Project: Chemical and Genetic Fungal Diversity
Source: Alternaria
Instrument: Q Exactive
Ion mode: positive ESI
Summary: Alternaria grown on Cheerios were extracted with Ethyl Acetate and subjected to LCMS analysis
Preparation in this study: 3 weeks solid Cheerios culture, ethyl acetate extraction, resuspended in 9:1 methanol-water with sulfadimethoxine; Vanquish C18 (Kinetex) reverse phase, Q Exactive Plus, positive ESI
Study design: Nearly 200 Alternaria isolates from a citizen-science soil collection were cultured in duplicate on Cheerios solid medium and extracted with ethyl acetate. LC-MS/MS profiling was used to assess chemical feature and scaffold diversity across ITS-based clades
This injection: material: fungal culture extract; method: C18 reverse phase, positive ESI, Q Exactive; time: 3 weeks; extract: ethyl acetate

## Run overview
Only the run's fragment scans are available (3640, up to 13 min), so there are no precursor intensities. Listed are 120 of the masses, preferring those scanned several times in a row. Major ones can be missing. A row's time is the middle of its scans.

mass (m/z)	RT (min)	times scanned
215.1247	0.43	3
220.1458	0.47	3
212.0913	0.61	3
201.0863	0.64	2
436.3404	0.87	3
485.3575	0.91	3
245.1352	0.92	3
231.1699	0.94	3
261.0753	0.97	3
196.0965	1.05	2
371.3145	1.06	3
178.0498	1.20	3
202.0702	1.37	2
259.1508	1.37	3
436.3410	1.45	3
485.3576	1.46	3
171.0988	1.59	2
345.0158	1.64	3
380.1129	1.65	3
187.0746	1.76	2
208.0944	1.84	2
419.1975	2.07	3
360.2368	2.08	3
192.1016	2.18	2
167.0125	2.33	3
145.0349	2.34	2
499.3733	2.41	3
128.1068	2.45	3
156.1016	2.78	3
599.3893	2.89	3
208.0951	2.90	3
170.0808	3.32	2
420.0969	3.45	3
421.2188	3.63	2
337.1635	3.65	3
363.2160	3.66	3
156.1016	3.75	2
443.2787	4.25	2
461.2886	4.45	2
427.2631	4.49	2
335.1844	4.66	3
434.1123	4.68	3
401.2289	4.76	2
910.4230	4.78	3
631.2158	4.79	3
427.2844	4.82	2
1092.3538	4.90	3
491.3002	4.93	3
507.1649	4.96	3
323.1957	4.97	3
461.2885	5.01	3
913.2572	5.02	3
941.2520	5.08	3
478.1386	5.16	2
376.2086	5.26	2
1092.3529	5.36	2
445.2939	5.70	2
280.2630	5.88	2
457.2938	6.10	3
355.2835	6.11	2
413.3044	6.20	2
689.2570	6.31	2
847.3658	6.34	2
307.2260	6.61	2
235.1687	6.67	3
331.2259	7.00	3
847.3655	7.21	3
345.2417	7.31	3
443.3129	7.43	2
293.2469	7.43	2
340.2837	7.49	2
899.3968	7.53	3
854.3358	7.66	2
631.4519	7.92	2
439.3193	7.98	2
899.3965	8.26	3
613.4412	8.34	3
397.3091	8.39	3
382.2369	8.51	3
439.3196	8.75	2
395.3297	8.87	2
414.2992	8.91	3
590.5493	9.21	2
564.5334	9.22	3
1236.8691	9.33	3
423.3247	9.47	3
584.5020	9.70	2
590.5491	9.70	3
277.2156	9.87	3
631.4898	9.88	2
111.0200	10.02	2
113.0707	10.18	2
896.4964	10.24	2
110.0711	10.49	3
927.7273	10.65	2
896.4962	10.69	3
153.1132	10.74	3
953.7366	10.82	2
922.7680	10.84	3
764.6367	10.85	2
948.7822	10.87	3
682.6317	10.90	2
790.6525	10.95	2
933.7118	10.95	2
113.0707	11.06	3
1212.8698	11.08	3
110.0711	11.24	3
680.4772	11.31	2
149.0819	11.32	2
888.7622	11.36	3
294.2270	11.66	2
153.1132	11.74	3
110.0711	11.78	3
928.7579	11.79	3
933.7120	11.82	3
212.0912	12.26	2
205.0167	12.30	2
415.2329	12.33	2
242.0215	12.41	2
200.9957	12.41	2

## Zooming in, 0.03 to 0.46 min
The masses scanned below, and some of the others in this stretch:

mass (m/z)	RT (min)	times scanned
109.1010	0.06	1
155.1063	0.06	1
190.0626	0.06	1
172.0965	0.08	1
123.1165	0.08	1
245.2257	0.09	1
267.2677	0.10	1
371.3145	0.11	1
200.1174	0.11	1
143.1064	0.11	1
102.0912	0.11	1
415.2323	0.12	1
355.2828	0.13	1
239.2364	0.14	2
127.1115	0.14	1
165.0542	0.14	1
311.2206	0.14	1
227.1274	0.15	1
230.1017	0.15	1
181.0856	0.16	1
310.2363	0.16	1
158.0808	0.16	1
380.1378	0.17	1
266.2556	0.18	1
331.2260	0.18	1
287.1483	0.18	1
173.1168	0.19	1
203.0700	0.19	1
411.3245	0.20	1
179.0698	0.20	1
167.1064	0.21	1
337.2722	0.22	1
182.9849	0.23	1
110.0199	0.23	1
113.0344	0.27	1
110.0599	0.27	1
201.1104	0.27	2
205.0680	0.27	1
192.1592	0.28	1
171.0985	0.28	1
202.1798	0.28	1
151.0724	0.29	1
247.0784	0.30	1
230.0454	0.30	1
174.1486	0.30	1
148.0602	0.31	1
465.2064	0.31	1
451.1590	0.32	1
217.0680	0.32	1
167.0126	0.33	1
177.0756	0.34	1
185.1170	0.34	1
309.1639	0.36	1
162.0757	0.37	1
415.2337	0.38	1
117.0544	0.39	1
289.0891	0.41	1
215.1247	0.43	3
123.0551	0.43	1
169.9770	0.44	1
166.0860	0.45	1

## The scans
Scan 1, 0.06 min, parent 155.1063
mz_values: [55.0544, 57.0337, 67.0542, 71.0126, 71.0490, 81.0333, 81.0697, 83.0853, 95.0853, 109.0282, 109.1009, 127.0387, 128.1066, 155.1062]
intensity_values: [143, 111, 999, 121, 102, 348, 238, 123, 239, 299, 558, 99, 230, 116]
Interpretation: C9H15O2+; most likely C9H14O2 as [M+H]+. No structure assigned. Confidence 0.76.
Peaks: 55.0544: C4H7+; 57.0337: C3H5O+ (C6H10O lost); 67.0542: C5H7+ (C4H8O2 lost); 71.0126: C3H3O2+ (C6H12 lost); 71.0490: C4H7O+ (C5H8O lost); 81.0333: C5H5O+ (C4H10O lost); 81.0697: C6H9+ (C3H6O2 lost); 83.0853: C6H11+ (C3H4O2 lost); 95.0853: C7H11+ (C2H4O2 lost); 109.1009: C8H13+ (CH2O2 lost); 155.1062: C9H15O2+ precursor

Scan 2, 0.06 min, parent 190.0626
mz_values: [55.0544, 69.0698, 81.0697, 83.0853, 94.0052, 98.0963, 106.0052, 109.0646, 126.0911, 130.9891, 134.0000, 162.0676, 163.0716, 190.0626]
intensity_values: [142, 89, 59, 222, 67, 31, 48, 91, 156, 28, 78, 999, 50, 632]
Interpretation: The ion is C8H13ClNO2+. Confidence 0.97.
Peaks: 55.0544: C4H7+; 69.0698: C5H9+; 81.0697: C6H9+; 83.0853: C6H11+; 94.0052: C2H5ClNO+ (C6H8O lost); 106.0052: C3H5ClNO+ (C5H8O lost); 109.0646: C7H9O+ (CH4ClNO lost); 126.0911: C7H12NO+ (CHClO lost); 134.0000: C4H5ClNO2+ (C4H8 lost); 162.0676: C7H13ClNO+ (CO lost); 190.0626: C8H13ClNO2+ precursor

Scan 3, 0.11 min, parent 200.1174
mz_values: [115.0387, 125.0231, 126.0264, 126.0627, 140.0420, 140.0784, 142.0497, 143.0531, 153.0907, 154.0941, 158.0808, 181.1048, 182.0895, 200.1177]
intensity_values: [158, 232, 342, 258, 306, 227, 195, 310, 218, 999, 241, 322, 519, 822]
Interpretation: No annotation.

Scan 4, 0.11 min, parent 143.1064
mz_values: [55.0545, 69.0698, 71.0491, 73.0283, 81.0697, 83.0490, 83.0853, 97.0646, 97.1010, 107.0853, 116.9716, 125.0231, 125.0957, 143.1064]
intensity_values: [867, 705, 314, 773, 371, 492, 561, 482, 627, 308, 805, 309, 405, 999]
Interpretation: Mass differences fit H2O to 125.0957, CH2O2 to 97.1010, C2H6O to 97.0646, C2H4O2 to 83.0853. Small ions: 125.0957 C8H13O+, 97.1010 C7H13+, 97.0646 C6H9O+, 83.0853 C6H11+, 83.0490 C5H7O+, 81.0697 C6H9+, 73.0283 C3H5O2+, 71.0491 C4H7O+, 69.0698 C5H9+, 55.0545 C4H7+.

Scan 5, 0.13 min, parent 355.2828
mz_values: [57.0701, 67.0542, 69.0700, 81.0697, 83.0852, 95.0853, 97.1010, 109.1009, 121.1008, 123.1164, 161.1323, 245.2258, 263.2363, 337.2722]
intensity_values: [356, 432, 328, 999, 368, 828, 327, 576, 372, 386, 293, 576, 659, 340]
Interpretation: C21H39O4+; most likely C21H38O4 as [M+H]+. No structure assigned. Confidence 0.97.
Peaks: 57.0701: C4H9+; 67.0542: C5H7+; 69.0700: C5H9+; 81.0697: C6H9+; 83.0852: C6H11+; 95.0853: C7H11+; 97.1010: C7H13+; 109.1009: C8H13+; 123.1164: C9H15+; 161.1323: C12H17+; 245.2258: C18H29+; 263.2363: C18H31O+ (C3H8O3 lost); 337.2722: C21H37O3+ (H2O lost)

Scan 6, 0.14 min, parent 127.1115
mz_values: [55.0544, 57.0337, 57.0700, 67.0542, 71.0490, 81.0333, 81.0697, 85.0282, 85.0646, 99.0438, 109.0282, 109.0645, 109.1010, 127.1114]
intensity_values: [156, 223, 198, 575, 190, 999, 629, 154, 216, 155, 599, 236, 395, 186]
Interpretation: C8H15O+; most likely C8H14O as [M+H]+. No structure assigned. Confidence 0.98.
Peaks: 55.0544: C4H7+ (C4H8O lost); 57.0337: C3H5O+ (C5H10 lost); 57.0700: C4H9+ (C4H6O lost); 67.0542: C5H7+ (C3H8O lost); 71.0490: C4H7O+ (C4H8 lost); 81.0697: C6H9+ (C2H6O lost); 85.0646: C5H9O+ (C3H6 lost); 109.1010: C8H13+ (H2O lost); 127.1114: C8H15O+ precursor

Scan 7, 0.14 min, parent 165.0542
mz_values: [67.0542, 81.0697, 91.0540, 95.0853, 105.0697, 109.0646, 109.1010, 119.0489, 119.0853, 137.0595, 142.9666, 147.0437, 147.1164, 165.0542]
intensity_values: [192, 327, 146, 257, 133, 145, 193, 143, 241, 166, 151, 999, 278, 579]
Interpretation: The ion is C9H9O3+. Confidence 1.00.
Peaks: 67.0542: C5H7+ (C4H2O3 lost); 81.0697: C6H9+ (C3O3 lost); 91.0540: C7H7+ (C2H2O3 lost); 109.0646: C7H9O+ (C2O2 lost); 119.0489: C8H7O+ (CH2O2 lost); 137.0595: C8H9O2+ (CO lost); 147.0437: C9H7O2+ (H2O lost); 165.0542: C9H9O3+ precursor

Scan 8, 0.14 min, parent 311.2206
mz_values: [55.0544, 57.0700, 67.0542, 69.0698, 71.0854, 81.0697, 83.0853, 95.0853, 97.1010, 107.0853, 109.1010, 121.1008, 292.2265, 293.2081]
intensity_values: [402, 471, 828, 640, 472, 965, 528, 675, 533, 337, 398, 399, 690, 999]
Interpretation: The ion is C18H31O4+. Confidence 1.00.
Peaks: 55.0544: C4H7+; 57.0700: C4H9+; 67.0542: C5H7+; 69.0698: C5H9+; 71.0854: C5H11+; 81.0697: C6H9+; 83.0853: C6H11+; 95.0853: C7H11+; 97.1010: C7H13+; 107.0853: C8H11+; 109.1010: C8H13+

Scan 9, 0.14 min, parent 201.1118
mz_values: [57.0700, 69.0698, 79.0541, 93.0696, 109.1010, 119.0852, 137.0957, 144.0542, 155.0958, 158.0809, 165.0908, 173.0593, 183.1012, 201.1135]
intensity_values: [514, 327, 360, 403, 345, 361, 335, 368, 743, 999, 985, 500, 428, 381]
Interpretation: Mass differences fit H2O to 183.1012, 2 H2O to 165.0908, CH2O2 + H2O to 137.0957, C5H8O4 to 69.0698. Small ions: 158.0809 C7H12NO3+, 137.0957 C9H13O+, 109.1010 C8H13+, 93.0696 C7H9+, 79.0541 C6H7+, 69.0698 C5H9+, 57.0700 C4H9+.

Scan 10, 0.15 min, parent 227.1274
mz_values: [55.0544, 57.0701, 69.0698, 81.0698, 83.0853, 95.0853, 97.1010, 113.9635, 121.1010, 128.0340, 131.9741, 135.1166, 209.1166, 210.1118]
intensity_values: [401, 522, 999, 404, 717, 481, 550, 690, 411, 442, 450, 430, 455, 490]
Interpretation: Mass differences fit H2O to 209.1166, C5H8O4 to 95.0853, C6H10O4 to 81.0698. Small ions: 135.1166 C10H15+, 97.1010 C7H13+, 95.0853 C7H11+, 83.0853 C6H11+, 81.0698 C6H9+, 69.0698 C5H9+, 57.0701 C4H9+, 55.0544 C4H7+.

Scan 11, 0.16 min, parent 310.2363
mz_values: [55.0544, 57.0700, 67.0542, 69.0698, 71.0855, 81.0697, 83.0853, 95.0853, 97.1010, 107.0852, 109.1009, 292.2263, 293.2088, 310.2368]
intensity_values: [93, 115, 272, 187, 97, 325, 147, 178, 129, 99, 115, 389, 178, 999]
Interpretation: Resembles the [M+H-2H2O]+ spectrum of bempedoic acid (CC(C)(CCCCCC(O)CCCCCC(C)(C)C(=O)O)C(=O)O, m/z 309.2424); the precursor differs by +N -CH. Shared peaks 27, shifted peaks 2. Ion formula C18H32NO3+. The link is tentative.
Peaks: 55.0544: C4H7+; 57.0700: C4H9+; 67.0542: C5H7+; 69.0698: C5H9+; 81.0697: C6H9+; 83.0853: C6H11+; 95.0853: C7H11+; 97.1010: C7H13+; 107.0852: C8H11+; 109.1009: C8H13+; 292.2263: C18H30NO2+ (H2O lost); 310.2368: C18H32NO3+ precursor

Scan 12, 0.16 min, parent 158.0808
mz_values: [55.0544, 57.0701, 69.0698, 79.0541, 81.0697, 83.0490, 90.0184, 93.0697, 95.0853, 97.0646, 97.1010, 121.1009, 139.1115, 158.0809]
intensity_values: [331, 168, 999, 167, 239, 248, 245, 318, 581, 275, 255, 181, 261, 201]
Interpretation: C7H12NO3+; most likely C7H11NO3 as [M+H]+. No structure assigned. Confidence 0.86.
Peaks: 55.0544: C4H7+; 57.0701: C4H9+; 69.0698: C5H9+ (C2H3NO3 lost); 79.0541: C6H7+ (CH5NO3 lost); 81.0697: C6H9+ (CH3NO3 lost); 83.0490: C5H7O+ (C2H5NO2 lost); 90.0184: C2H4NO3+ (C5H8 lost); 97.0646: C6H9O+ (CH3NO2 lost); 158.0809: C7H12NO3+ precursor

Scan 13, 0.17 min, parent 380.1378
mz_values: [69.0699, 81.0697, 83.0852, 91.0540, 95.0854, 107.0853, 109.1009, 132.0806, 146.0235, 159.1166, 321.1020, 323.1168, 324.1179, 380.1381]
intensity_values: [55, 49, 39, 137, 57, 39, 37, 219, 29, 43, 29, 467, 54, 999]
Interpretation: [M+H]+ of C24H17N3O2, probably Benzomalvin B, CN1C(=O)c2ccccc2-n2c(nc3ccccc3c2=O)C1=Cc1ccccc1. Confidence 0.83.
Peaks: 81.0697: C6H9+; 91.0540: C7H7+ benzyl/tropylium; 132.0806: C9H10N+; 321.1020: C22H13N2O+ (C2H5NO lost); 323.1168: C22H15N2O+ (C2H3NO lost); 380.1381: C24H18N3O2+ precursor
Candidates for C24H17N3O2 [M+H]+, with the chance of each: Benzomalvin B, CN1C(=O)c2ccccc2-n2c(nc3ccccc3c2=O)C1=Cc1ccccc1 0.83; not listed 0.17

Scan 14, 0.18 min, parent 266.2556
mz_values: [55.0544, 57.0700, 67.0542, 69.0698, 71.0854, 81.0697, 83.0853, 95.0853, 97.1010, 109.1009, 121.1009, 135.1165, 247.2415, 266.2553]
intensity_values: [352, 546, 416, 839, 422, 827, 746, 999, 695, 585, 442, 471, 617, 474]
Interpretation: Small ions: 71.0854 C5H11+, 57.0700 C4H9+, 55.0544 C4H7+.

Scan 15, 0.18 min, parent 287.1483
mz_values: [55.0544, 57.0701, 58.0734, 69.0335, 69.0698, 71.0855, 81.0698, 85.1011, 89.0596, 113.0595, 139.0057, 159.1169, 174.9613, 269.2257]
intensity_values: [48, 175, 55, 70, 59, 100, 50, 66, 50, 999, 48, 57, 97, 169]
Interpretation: [M+H]+ of C14H22O6; best candidate, uncertain: C=C(C)C(=O)OCCOCCOCCOC(=O)C(=C)C. Confidence 0.54.
Peaks: 55.0544: C4H7+; 57.0701: C4H9+; 69.0335: C4H5O+; 69.0698: C5H9+; 71.0855: C5H11+; 81.0698: C6H9+; 85.1011: C6H13+; 89.0596: C4H9O2+; 113.0595: C6H9O2+; 159.1169: C12H15+
Candidates for C14H22O6 [M+H]+, with the chance of each: C=C(C)C(=O)OCCOCCOCCOC(=O)C(=C)C 0.54; not listed 0.46

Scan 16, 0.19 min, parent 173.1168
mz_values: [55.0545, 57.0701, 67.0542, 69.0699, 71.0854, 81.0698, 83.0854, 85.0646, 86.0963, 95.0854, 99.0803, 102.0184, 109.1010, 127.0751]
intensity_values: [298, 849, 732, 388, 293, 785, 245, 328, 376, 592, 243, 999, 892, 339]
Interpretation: Mass differences fit C2H6O to 127.0751, CH2O2 + H2O to 109.1010. Small ions: 127.0751 C7H11O2+, 109.1010 C8H13+, 99.0803 C6H11O+, 95.0854 C7H11+, 85.0646 C5H9O+, 83.0854 C6H11+, 81.0698 C6H9+, 71.0854 C5H11+, 69.0699 C5H9+, 67.0542 C5H7+, 57.0701 C4H9+, 55.0545 C4H7+.

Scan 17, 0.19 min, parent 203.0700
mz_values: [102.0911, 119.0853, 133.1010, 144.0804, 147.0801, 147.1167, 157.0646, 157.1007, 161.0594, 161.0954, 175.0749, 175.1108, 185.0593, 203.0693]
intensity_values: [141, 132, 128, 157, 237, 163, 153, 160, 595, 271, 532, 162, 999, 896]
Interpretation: Ion formula probably C12H11O3+. Confidence 0.81.
Peaks: 119.0853: C9H11+ (C3O3 lost); 147.0801: C10H11O+ (C2O2 lost); 157.0646: C11H9O+ (CH2O2 lost); 161.0594: C10H9O2+ (C2H2O lost); 175.0749: C11H11O2+ (CO lost); 185.0593: C12H9O2+ (H2O lost); 203.0693: C12H11O3+ precursor

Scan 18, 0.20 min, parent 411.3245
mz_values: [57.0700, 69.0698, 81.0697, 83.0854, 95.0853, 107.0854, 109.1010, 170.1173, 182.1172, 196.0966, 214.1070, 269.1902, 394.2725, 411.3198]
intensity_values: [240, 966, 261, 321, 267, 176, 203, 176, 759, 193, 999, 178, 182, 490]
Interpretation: The ion is C28H43O2+. This scan alone may not settle the call. Confidence 0.92.
Peaks: 57.0700: C4H9+; 69.0698: C5H9+; 81.0697: C6H9+; 83.0854: C6H11+; 95.0853: C7H11+; 107.0854: C8H11+; 109.1010: C8H13+; 269.1902: C19H25O+

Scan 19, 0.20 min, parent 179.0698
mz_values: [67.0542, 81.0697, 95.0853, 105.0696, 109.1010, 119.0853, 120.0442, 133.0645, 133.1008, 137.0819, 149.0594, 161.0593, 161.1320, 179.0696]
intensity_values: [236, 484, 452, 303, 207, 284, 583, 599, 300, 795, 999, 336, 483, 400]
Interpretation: C10H11O3+; most likely C10H10O3 as [M+H]+. No structure assigned. Confidence 0.81.
Peaks: 67.0542: C5H7+; 81.0697: C6H9+ (C4H2O3 lost); 95.0853: C7H11+ (C3O3 lost); 105.0696: C8H9+ (C2H2O3 lost); 133.0645: C9H9O+ (CH2O2 lost); 149.0594: C9H9O2+ (CH2O lost); 161.0593: C10H9O2+ (H2O lost); 179.0696: C10H11O3+ precursor

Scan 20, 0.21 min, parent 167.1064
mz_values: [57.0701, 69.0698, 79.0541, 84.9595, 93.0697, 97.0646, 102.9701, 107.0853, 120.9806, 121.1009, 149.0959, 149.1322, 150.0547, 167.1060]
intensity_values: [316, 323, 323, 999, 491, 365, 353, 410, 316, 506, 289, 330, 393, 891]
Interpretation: Mass differences fit H2O to 149.0959, C2H4O2 to 107.0853. Small ions: 149.0959 C10H13O+, 107.0853 C8H11+, 97.0646 C6H9O+, 93.0697 C7H9+, 79.0541 C6H7+, 69.0698 C5H9+, 57.0701 C4H9+.

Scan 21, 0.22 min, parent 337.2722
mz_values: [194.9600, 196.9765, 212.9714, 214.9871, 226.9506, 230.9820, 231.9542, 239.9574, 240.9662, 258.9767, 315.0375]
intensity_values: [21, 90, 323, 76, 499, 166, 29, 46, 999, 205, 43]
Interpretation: The ion is C21H37O3+. This scan alone may not settle the call. Some main peaks are unassigned, so the spectrum may be mixed.

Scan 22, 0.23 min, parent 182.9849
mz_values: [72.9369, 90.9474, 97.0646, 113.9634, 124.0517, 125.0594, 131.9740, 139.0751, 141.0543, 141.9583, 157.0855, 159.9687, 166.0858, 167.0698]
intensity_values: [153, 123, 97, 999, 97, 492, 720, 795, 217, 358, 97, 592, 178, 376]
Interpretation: Probably not a sample metabolite as such: iron adduct ion, FeC5H7N2O2+. Confidence 0.94.

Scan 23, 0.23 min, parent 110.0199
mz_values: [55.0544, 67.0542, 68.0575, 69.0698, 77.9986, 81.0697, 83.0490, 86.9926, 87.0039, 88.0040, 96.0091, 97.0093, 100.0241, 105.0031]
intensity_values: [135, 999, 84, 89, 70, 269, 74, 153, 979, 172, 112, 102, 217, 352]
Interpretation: Unknown.

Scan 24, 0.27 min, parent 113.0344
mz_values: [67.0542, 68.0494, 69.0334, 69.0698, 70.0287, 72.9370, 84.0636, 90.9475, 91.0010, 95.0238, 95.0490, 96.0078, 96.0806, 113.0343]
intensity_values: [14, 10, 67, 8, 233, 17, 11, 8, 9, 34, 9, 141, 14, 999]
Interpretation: [M+H]+ of Uracil (C4H4N2O2); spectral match. c1cc(=O)[nH]c(=O)[nH]1. (Diazines).
Peaks: 70.0287: C3H4NO+ (HNCO lost); 95.0238: C4H3N2O+ (H2O lost); 96.0078: C4H2NO2+ (NH3 lost); 113.0343: C4H5N2O2+ precursor

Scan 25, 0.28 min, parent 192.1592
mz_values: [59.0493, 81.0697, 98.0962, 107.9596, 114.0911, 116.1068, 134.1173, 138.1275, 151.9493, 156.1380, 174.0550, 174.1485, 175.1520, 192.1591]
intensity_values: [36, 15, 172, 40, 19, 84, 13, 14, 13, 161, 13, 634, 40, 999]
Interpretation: [M+H]+ of Triisopropanolamine (C9H21NO3); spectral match. CC(O)CN(CC(C)O)CC(C)O.
Peaks: 59.0493: C3H7O+; 81.0697: C6H9+; 98.0962: C6H12N+; 114.0911: C6H12NO+; 116.1068: C6H14NO+ (C3H8O2 lost); 138.1275: C9H16N+ (3 H2O lost); 156.1380: C9H18NO+ (2 H2O lost); 174.1485: C9H20NO2+ (H2O lost); 192.1591: C9H22NO3+ precursor

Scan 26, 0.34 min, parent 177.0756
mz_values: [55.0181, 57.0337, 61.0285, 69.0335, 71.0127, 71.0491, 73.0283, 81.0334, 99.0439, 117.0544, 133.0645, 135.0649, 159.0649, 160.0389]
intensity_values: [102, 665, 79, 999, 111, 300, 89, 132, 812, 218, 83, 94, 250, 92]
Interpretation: The ion is C7H13O5+. Confidence 1.00.
Peaks: 55.0181: C3H3O+; 57.0337: C3H5O+; 61.0285: C2H5O2+; 69.0335: C4H5O+; 71.0127: C3H3O2+; 71.0491: C4H7O+; 73.0283: C3H5O2+; 81.0334: C5H5O+; 99.0439: C5H7O2+ (C2H6O3 lost); 117.0544: C5H9O3+ (C2H4O2 lost); 135.0649: C5H11O4+ (C2H2O lost); 159.0649: C7H11O4+ (H2O lost)

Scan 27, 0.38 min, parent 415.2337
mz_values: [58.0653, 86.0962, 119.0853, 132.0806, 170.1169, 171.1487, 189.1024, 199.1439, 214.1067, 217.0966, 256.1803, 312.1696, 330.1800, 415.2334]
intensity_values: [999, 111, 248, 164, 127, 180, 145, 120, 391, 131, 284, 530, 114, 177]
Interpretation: Formula C22H30N4O4, ion [M+H]+. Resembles Tentoxin (C1(=O)NC(CC(C)C)C(=O)N(C)C(=Cc2ccccc2)C(=O)NCC(=O)N(C)C1C) but not peak for peak; possibly an isomer.
Peaks: 58.0653: C3H8N+; 86.0962: C5H12N+; 132.0806: C9H10N+; 171.1487: C9H19N2O+; 189.1024: C11H13N2O+; 199.1439: C10H19N2O2+; 217.0966: C12H13N2O2+; 256.1803: C16H22N3+; 312.1696: C18H22N3O2+; 330.1800: C18H24N3O3+ (C4H7NO lost); 415.2334: C22H31N4O4+ precursor

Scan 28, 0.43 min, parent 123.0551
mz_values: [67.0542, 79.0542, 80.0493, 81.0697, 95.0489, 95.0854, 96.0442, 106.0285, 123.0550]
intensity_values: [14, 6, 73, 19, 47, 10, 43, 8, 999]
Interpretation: The ion is C6H7N2O+. Confidence 1.00.
Peaks: 67.0542: C5H7+ (CN2O lost); 80.0493: C5H6N+ (HNCO lost); 96.0442: C5H6NO+ (HCN lost); 106.0285: C6H4NO+ (NH3 lost); 123.0550: C6H7N2O+ precursor

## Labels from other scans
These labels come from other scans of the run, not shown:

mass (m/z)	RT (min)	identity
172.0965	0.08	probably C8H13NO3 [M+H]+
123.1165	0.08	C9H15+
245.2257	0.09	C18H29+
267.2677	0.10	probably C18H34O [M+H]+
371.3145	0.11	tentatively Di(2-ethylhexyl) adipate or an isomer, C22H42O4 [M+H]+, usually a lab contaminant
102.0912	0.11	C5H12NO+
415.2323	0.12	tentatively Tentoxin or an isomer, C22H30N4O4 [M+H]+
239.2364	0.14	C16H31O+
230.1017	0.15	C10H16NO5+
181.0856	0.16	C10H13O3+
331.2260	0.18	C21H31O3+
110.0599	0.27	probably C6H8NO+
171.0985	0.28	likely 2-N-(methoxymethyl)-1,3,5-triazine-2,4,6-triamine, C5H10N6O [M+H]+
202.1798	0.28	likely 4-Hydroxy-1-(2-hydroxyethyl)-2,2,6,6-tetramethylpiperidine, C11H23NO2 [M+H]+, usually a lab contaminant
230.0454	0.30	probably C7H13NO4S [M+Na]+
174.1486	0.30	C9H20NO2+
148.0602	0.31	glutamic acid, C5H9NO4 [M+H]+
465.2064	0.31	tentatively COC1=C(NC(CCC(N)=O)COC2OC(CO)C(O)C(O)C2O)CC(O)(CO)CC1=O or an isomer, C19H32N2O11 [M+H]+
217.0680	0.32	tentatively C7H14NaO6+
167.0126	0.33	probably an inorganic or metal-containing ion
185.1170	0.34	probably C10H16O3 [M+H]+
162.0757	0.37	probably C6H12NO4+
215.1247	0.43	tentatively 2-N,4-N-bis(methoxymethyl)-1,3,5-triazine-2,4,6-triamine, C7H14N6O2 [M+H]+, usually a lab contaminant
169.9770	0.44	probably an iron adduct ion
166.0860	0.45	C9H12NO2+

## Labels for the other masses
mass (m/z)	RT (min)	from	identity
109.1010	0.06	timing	probably [M+H-H2O]+ of the molecule that gives 127.1115 (C8H14O)
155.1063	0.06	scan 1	probably C9H14O2 [M+H]+
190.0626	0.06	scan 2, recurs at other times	C8H13ClNO2+ (perhaps background, or a peak's tail)
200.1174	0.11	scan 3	unlabelled
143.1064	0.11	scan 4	unlabelled
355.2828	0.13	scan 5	probably C21H38O4 [M+H]+
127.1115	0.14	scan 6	probably C8H14O [M+H]+
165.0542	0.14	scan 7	C9H9O3+
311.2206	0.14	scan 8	C18H31O4+
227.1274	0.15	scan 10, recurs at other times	unlabelled (perhaps background, or a peak's tail)
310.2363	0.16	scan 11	C18H32NO3+
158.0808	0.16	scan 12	probably C7H11NO3 [M+H]+
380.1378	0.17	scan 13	likely Benzomalvin B, C24H17N3O2 [M+H]+
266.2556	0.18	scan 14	unlabelled
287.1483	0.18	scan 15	tentatively C=C(C)C(=O)OCCOCCOCCOC(=O)C(=C)C, C14H22O6 [M+H]+, usually a lab contaminant
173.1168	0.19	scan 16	unlabelled
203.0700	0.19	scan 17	tentatively C12H11O3+
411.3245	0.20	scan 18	probably C28H43O2+
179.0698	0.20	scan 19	probably C10H10O3 [M+H]+
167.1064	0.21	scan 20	unlabelled
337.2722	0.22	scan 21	probably C21H37O3+ (the spectrum may be mixed)
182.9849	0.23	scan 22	probably an iron adduct ion
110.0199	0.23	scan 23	unlabelled
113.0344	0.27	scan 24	putatively Uracil, C4H4N2O2 [M+H]+
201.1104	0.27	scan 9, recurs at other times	unlabelled (perhaps background, or a peak's tail)
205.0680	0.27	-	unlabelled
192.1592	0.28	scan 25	putatively Triisopropanolamine, C9H21NO3 [M+H]+, usually a lab contaminant
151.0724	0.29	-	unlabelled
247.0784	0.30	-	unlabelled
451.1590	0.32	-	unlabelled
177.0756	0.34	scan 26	C7H13O5+
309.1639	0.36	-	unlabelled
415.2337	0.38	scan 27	tentatively Tentoxin or an isomer, C22H30N4O4 [M+H]+
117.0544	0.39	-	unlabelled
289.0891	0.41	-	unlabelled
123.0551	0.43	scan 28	C6H7N2O+

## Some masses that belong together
- At 0.14 min, 2 masses probably come from one molecule, C8H14O: 127.1115 [M+H]+ and 109.1010 [M+H-H2O]+.